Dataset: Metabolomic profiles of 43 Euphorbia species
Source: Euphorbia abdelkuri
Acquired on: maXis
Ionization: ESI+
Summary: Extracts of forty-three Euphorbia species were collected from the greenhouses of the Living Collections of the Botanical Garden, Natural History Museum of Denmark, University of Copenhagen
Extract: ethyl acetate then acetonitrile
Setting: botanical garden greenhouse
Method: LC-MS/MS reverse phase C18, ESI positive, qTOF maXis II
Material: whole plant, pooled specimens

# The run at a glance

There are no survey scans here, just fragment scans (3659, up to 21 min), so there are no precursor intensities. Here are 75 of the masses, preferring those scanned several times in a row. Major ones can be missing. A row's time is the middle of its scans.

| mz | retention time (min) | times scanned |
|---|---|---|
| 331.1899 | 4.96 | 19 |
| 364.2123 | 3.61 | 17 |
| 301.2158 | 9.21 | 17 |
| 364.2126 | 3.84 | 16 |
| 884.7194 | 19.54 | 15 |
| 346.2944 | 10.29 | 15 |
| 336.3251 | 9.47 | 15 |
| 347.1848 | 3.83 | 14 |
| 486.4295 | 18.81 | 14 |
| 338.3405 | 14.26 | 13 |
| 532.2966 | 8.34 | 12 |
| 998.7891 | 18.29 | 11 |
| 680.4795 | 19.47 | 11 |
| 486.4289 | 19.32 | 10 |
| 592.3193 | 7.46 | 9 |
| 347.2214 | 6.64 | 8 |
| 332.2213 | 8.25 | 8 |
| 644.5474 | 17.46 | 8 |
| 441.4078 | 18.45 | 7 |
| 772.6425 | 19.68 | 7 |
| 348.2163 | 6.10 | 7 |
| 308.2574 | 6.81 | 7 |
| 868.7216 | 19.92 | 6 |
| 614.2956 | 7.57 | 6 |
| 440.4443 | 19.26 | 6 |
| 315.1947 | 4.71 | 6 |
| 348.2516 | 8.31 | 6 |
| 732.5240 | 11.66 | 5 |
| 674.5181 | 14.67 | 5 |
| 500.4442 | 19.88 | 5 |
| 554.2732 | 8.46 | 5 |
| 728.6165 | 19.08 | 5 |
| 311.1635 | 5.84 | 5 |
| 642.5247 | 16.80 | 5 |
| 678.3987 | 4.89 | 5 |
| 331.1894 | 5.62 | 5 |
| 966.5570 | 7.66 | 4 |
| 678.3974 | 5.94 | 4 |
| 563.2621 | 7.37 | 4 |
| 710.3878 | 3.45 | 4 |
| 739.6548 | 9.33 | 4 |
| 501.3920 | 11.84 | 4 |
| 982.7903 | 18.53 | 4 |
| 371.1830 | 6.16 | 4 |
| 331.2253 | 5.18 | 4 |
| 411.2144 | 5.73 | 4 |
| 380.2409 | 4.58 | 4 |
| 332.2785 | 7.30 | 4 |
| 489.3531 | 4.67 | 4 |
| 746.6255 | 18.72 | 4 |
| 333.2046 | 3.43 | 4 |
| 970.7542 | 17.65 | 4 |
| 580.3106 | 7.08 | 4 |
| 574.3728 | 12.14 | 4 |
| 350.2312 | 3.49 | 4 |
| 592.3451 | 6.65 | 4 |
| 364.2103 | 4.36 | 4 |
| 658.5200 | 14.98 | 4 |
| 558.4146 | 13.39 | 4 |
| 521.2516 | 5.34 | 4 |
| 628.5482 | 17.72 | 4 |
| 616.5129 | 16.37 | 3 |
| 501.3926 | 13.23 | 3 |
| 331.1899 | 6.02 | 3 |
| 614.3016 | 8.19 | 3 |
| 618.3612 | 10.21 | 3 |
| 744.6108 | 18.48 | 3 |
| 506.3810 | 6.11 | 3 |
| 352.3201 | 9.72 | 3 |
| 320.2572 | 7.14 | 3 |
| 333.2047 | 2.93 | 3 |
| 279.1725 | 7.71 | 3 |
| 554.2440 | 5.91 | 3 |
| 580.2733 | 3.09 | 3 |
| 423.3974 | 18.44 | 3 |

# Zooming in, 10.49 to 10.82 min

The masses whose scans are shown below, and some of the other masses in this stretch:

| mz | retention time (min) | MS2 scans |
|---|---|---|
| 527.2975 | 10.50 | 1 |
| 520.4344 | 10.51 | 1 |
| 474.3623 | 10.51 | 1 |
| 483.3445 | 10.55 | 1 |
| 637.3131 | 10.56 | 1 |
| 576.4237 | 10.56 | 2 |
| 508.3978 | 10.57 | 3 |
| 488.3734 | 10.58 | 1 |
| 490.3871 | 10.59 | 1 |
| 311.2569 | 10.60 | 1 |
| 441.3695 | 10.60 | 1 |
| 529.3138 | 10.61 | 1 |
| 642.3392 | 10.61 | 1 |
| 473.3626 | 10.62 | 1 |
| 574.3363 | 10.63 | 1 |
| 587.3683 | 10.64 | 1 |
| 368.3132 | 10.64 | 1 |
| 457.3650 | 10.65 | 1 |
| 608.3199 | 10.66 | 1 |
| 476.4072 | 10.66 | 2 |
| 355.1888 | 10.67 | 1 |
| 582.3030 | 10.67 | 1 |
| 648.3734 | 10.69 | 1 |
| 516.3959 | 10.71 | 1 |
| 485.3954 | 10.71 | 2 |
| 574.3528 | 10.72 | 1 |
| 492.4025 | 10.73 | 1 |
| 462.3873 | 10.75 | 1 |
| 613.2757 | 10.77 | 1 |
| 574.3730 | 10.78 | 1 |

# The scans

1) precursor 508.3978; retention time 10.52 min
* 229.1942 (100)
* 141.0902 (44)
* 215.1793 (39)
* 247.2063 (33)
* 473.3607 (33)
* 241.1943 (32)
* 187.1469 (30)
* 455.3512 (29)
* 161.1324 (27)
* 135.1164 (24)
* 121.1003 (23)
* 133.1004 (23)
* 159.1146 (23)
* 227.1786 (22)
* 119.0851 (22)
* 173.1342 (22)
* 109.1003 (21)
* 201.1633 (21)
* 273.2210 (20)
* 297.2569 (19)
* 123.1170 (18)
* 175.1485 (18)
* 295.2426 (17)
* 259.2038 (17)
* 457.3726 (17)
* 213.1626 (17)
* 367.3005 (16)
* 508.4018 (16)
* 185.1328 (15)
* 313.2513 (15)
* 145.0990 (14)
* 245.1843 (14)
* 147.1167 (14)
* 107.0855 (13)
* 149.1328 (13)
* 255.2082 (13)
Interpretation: Likely formula C30H50O5 ([M+NH4]+, ion C30H54NO5+). Confidence 0.95.
Fragment ions: 508.4018 C30H54NO5+ precursor | 473.3607 C30H49O4+ loss of H2O + NH3 | 259.2038 C18H27O+ | 255.2082 C19H27+ | 241.1943 C18H25+ | 229.1942 C17H25+ | 227.1786 C17H23+ | 213.1626 C16H21+ | 201.1633 C15H21+ | 187.1469 C14H19+ | 147.1167 C11H15+ | 141.0902 C8H13O2+ | 135.1164 C10H15+ | 133.1004 C10H13+ | 123.1170 C9H15+ | 119.0851 C9H11+ | 109.1003 C8H13+ | 107.0855 C8H11+

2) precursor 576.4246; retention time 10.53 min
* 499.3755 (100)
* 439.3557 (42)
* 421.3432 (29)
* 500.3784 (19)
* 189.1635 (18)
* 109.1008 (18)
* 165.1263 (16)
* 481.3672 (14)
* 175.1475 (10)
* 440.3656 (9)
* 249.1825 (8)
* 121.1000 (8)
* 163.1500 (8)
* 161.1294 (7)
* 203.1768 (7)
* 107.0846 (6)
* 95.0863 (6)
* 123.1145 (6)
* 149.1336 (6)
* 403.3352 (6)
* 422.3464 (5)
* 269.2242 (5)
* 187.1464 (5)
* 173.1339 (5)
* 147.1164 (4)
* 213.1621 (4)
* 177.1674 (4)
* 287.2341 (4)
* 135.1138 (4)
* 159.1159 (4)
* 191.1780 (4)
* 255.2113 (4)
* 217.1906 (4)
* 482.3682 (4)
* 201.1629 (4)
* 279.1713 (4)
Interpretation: Likely formula C34H54O6 ([M+NH4]+, ion C34H58NO6+). Confidence 0.95.
Fragment ions: 499.3755 C32H51O4+ loss of C2H7NO2 | 439.3557 C30H47O2+ | 287.2341 C20H31O+ | 269.2242 C20H29+ | 249.1825 C16H25O2+ | 213.1621 C16H21+ | 189.1635 C14H21+ | 187.1464 C14H19+ | 175.1475 C13H19+ | 165.1263 C11H17O+ | 159.1159 C12H15+ | 147.1164 C11H15+ | 109.1008 C8H13+ | 107.0846 C8H11+

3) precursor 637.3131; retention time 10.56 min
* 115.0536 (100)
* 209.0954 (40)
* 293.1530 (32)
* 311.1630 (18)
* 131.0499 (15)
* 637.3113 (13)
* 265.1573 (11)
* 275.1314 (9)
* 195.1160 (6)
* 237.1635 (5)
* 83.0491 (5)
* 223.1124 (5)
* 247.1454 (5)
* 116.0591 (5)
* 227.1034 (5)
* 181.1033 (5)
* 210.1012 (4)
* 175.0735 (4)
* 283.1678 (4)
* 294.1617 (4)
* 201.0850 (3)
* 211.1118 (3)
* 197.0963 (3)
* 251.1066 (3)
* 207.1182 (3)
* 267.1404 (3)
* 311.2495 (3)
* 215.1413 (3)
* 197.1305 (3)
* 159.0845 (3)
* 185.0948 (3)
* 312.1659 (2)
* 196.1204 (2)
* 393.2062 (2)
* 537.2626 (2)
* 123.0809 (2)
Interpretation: Low-mass fragments fit 115.0536 C9H7+, 83.0491 C5H7O+.

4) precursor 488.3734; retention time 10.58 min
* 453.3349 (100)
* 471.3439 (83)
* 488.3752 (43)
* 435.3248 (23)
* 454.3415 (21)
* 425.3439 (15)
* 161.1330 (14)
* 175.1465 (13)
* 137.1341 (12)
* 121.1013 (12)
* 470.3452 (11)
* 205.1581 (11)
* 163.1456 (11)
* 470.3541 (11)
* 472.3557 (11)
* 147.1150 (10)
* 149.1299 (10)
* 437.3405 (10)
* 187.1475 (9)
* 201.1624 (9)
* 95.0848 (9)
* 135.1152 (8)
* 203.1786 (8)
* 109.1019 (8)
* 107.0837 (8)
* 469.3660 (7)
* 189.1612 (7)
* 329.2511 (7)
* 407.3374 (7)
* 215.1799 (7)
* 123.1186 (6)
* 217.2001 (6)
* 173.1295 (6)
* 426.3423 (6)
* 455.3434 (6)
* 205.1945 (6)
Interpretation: Ion formula probably C30H50NO4+. This spectrum alone may not be enough to confirm it. Confidence 0.56.
Fragment ions: 488.3752 C30H50NO4+ precursor | 471.3439 C30H47O4+ loss of NH3 | 454.3415 C30H46O3+• | 453.3349 C30H45O3+ loss of H2O + NH3 | 435.3248 C30H43O2+ loss of 2 H2O + NH3 | 205.1945 C15H25+ | 205.1581 C14H21O+ | 203.1786 C15H23+ | 201.1624 C15H21+ | 187.1475 C14H19+ | 175.1465 C13H19+ | 147.1150 C11H15+ | 135.1152 C10H15+ | 95.0848 C7H11+

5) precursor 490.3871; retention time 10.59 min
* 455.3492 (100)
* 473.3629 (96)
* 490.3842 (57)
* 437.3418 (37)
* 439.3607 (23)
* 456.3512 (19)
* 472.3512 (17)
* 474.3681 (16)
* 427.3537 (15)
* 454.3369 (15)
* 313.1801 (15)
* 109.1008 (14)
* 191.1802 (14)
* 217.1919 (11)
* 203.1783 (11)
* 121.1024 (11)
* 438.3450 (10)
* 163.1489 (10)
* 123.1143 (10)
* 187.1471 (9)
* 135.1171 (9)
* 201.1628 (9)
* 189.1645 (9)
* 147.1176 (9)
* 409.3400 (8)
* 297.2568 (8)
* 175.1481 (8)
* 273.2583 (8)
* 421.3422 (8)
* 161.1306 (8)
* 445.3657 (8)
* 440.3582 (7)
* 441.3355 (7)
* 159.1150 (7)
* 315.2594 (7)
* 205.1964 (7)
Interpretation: The ion is C30H52NO4+. This scan alone may not settle the call.

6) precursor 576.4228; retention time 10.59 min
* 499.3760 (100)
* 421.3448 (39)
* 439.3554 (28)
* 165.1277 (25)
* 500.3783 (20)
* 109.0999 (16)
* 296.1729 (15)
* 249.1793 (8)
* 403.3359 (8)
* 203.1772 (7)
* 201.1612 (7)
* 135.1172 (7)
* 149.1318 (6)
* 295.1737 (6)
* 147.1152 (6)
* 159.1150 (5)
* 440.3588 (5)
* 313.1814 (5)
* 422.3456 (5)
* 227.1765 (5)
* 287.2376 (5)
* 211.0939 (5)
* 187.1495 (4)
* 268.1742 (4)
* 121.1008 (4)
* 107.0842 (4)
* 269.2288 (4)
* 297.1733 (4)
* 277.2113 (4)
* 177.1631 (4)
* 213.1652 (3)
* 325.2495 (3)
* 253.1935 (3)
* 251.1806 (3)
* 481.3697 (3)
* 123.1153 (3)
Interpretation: Likely formula C34H54O6 ([M+NH4]+, ion C34H58NO6+). Confidence 0.95.
Fragment ions: 499.3760 C32H51O4+ loss of C2H7NO2 | 439.3554 C30H47O2+ | 268.1742 C11H26NO6+ | 203.1772 C15H23+ | 159.1150 C12H15+ | 147.1152 C11H15+ | 109.0999 C8H13+ | 107.0842 C8H11+

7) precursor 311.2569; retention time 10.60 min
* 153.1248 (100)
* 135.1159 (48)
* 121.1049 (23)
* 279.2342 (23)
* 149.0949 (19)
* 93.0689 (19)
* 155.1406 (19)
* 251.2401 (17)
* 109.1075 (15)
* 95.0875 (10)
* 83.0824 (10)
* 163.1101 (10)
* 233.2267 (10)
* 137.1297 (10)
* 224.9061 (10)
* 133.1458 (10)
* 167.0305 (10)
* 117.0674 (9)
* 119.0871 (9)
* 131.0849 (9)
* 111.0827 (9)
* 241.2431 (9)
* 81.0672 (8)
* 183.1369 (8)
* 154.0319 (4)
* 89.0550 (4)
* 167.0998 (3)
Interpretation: Ion formula probably C19H35O3+. May be an in-source fragment. Some main peaks are unassigned, so the spectrum may be mixed.

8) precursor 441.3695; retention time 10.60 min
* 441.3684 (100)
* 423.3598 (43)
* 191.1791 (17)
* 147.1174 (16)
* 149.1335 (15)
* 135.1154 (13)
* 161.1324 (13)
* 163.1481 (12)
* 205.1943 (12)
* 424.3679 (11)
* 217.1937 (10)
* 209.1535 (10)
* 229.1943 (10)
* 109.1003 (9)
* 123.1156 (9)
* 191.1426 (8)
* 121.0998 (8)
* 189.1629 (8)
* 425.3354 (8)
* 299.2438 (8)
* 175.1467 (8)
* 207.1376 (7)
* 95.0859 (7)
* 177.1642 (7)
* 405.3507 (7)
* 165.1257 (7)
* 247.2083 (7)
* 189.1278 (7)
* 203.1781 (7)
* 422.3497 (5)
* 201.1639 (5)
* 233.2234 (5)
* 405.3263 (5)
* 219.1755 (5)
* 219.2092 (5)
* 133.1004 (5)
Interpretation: The ion is C30H49O2+. Confidence 1.00.
Fragment ions: 441.3684 C30H49O2+ precursor | 424.3679 C30H48O+• | 423.3598 C30H47O+ loss of H2O | 422.3497 C30H46O+• | 405.3507 C30H45+ loss of 2 H2O | 229.1943 C17H25+ | 219.2092 C16H27+ | 217.1937 C16H25+ | 205.1943 C15H25+ | 203.1781 C15H23+ | 191.1426 C13H19O+ | 189.1629 C14H21+ | 175.1467 C13H19+ | 165.1257 C11H17O+ | 161.1324 C12H17+ | 135.1154 C10H15+ | 133.1004 C10H13+ | 123.1156 C9H15+ | 109.1003 C8H13+

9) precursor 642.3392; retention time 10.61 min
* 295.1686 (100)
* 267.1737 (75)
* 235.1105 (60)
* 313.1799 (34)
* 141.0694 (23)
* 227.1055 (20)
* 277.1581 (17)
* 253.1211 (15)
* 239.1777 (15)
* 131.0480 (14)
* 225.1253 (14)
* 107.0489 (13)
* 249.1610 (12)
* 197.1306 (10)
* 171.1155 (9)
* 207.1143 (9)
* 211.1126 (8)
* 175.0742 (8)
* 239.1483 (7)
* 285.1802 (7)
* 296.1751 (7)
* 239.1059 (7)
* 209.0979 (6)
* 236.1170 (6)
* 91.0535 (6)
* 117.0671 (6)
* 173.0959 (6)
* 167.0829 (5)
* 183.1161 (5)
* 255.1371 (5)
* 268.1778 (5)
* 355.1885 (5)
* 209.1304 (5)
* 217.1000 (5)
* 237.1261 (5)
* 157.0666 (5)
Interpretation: Ion formula probably C39H48NO7+. Confidence 0.82.
Fragment ions: 355.1885 C22H27O4+ | 313.1799 C23H23N+• | 295.1686 C20H23O2+ | 277.1581 C20H21O+ | 267.1737 C19H23O+ | 255.1371 C17H19O2+ | 253.1211 C17H17O2+ | 249.1610 C19H21+ | 239.1777 C18H23+ | 239.1483 C10H23O6+ | 239.1059 C16H15O2+ | 237.1261 C17H17O+ | 235.1105 C17H15O+ | 227.1055 C15H15O2+ | 225.1253 C16H17O+ | 217.1000 C17H13+ | 209.1304 C16H17+ | 197.1306 C15H17+ | 183.1161 C14H15+ | 175.0742 C11H11O2+ | 173.0959 C12H13O+ | 171.1155 C13H15+ | 141.0694 C11H9+ | 131.0480 C9H7O+ | 107.0489 C7H7O+ | 91.0535 C7H7+

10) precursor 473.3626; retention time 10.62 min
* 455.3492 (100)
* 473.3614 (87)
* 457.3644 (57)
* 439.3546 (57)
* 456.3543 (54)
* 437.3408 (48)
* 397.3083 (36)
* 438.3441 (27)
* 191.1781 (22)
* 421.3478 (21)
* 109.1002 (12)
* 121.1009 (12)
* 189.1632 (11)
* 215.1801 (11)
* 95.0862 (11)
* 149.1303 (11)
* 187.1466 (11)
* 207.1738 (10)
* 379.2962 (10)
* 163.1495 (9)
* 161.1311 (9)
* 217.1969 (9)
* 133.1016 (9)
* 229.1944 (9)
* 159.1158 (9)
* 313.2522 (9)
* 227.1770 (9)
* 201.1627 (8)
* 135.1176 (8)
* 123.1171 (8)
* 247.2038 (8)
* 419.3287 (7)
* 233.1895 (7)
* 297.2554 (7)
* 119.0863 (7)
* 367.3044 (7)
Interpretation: The ion is C30H49O4+. May be an in-source fragment.

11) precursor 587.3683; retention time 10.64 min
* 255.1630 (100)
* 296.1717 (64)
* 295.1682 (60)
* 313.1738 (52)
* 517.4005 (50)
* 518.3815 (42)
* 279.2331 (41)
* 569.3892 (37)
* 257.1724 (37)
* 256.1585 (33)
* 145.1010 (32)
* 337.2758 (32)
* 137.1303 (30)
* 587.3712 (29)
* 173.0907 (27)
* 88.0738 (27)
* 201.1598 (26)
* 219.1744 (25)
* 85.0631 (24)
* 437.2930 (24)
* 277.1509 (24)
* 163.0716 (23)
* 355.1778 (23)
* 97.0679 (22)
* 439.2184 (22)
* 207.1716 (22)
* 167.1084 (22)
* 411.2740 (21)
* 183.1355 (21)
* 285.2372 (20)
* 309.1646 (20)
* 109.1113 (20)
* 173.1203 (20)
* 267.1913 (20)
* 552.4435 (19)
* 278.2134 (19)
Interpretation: Low-mass fragments fit 173.0907 C7H13N2O3+.

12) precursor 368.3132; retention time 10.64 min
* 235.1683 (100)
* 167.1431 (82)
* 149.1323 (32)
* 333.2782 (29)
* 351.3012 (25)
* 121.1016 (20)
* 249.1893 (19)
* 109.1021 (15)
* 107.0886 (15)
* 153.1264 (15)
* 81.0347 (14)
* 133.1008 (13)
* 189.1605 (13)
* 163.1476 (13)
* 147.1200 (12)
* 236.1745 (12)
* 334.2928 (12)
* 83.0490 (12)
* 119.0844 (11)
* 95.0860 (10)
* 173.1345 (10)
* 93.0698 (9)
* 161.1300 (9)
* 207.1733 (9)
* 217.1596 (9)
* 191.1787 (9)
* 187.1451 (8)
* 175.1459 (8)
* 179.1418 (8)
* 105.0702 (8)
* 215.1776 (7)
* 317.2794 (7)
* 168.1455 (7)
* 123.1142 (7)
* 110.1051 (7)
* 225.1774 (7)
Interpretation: Low-mass fragments fit 163.1476 C12H19+, 153.1264 C10H17O+, 133.1008 C10H13+, 119.0844 C9H11+, 93.0698 C7H9+, 83.0490 C5H7O+.

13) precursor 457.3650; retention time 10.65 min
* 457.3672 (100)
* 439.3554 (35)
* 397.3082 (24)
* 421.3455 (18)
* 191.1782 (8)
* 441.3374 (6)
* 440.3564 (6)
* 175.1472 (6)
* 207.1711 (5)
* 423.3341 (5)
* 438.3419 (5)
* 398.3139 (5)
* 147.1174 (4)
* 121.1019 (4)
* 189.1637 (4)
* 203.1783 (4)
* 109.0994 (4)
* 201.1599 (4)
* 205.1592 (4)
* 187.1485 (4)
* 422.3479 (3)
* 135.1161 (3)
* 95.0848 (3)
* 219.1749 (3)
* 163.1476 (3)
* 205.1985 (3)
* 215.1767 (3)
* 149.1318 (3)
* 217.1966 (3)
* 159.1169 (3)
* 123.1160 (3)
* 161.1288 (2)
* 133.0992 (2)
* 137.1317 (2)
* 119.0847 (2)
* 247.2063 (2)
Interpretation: Ion formula probably C30H49O3+. May be an in-source fragment. Confidence 0.88.
Fragment ions: 457.3672 C30H49O3+ precursor | 439.3554 C30H47O2+ loss of H2O | 421.3455 C30H45O+ loss of 2 H2O | 397.3082 C27H41O2+ loss of C3H8O | 203.1783 C15H23+ | 175.1472 C13H19+ | 163.1476 C12H19+ | 137.1317 C10H17+ | 135.1161 C10H15+ | 123.1160 C9H15+ | 119.0847 C9H11+ | 95.0848 C7H11+

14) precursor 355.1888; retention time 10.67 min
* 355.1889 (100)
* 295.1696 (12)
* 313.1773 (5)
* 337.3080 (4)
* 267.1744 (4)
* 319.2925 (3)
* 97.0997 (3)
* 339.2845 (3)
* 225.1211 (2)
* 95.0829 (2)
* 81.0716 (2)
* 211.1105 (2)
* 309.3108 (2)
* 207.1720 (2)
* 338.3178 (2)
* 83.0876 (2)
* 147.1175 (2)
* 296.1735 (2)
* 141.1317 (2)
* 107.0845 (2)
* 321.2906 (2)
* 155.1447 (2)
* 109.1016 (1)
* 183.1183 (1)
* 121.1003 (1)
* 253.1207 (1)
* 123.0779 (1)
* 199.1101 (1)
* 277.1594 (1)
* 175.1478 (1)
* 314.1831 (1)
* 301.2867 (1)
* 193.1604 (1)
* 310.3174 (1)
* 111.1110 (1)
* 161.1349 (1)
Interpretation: The ion is C22H27O4+. Another ion of the same compound would help confirm this.

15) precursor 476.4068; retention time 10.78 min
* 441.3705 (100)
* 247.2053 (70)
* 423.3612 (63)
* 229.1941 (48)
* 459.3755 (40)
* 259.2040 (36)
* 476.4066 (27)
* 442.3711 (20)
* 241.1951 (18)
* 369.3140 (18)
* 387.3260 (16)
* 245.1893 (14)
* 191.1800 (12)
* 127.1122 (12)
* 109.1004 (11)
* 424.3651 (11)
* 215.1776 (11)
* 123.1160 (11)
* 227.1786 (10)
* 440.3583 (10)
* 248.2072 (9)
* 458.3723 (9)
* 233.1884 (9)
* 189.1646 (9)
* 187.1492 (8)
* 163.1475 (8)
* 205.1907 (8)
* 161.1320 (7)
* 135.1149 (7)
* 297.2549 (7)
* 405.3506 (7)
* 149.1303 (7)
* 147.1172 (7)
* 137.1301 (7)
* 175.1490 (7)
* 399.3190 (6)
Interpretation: Likely formula C30H50O3 ([M+NH4]+, ion C30H54NO3+). Confidence 0.98.
Fragment ions: 476.4066 C30H54NO3+ precursor | 441.3705 C30H49O2+ loss of H2O + NH3 | 423.3612 C30H47O+ loss of 2 H2O + NH3 | 405.3506 C30H45+ | 259.2040 C18H27O+ | 245.1893 C17H25O+ | 233.1884 C16H25O+ | 229.1941 C17H25+ | 227.1786 C17H23+ | 215.1776 C16H23+ | 163.1475 C12H19+ | 161.1320 C12H17+ | 135.1149 C10H15+ | 123.1160 C9H15+ | 109.1004 C8H13+

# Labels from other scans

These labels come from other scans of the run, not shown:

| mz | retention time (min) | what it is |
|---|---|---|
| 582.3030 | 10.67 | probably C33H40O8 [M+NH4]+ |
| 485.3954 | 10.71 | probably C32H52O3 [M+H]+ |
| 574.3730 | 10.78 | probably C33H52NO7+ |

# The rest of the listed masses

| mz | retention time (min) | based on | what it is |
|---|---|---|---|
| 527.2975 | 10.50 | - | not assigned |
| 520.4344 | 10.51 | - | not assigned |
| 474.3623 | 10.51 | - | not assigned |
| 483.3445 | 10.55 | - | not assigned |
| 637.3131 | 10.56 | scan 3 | not assigned |
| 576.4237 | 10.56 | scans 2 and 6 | probably C34H54O6 [M+NH4]+ |
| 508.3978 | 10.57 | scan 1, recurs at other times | probably C30H50O5 [M+NH4]+ (perhaps background, or a peak's tail) |
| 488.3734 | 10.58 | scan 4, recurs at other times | tentatively C30H50NO4+ (perhaps background, or a peak's tail) |
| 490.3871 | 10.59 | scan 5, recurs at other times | probably C30H52NO4+ (perhaps background, or a peak's tail) |
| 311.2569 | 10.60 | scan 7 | tentatively C19H35O3+ (the spectrum may be mixed) |
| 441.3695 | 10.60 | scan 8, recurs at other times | C30H49O2+ (perhaps background, or a peak's tail) |
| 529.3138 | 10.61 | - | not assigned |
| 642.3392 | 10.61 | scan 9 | tentatively C39H48NO7+ |
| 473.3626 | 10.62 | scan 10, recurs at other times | probably C30H49O4+ (perhaps background, or a peak's tail) |
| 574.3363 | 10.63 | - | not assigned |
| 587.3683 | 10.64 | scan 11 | not assigned |
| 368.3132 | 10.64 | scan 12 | not assigned |
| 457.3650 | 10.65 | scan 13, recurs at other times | tentatively C30H49O3+ (perhaps background, or a peak's tail) |
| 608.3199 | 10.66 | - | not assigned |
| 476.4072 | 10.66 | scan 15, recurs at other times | probably C30H50O3 [M+NH4]+ (perhaps background, or a peak's tail) |
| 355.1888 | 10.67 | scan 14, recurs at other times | probably C22H27O4+ (perhaps background, or a peak's tail) |
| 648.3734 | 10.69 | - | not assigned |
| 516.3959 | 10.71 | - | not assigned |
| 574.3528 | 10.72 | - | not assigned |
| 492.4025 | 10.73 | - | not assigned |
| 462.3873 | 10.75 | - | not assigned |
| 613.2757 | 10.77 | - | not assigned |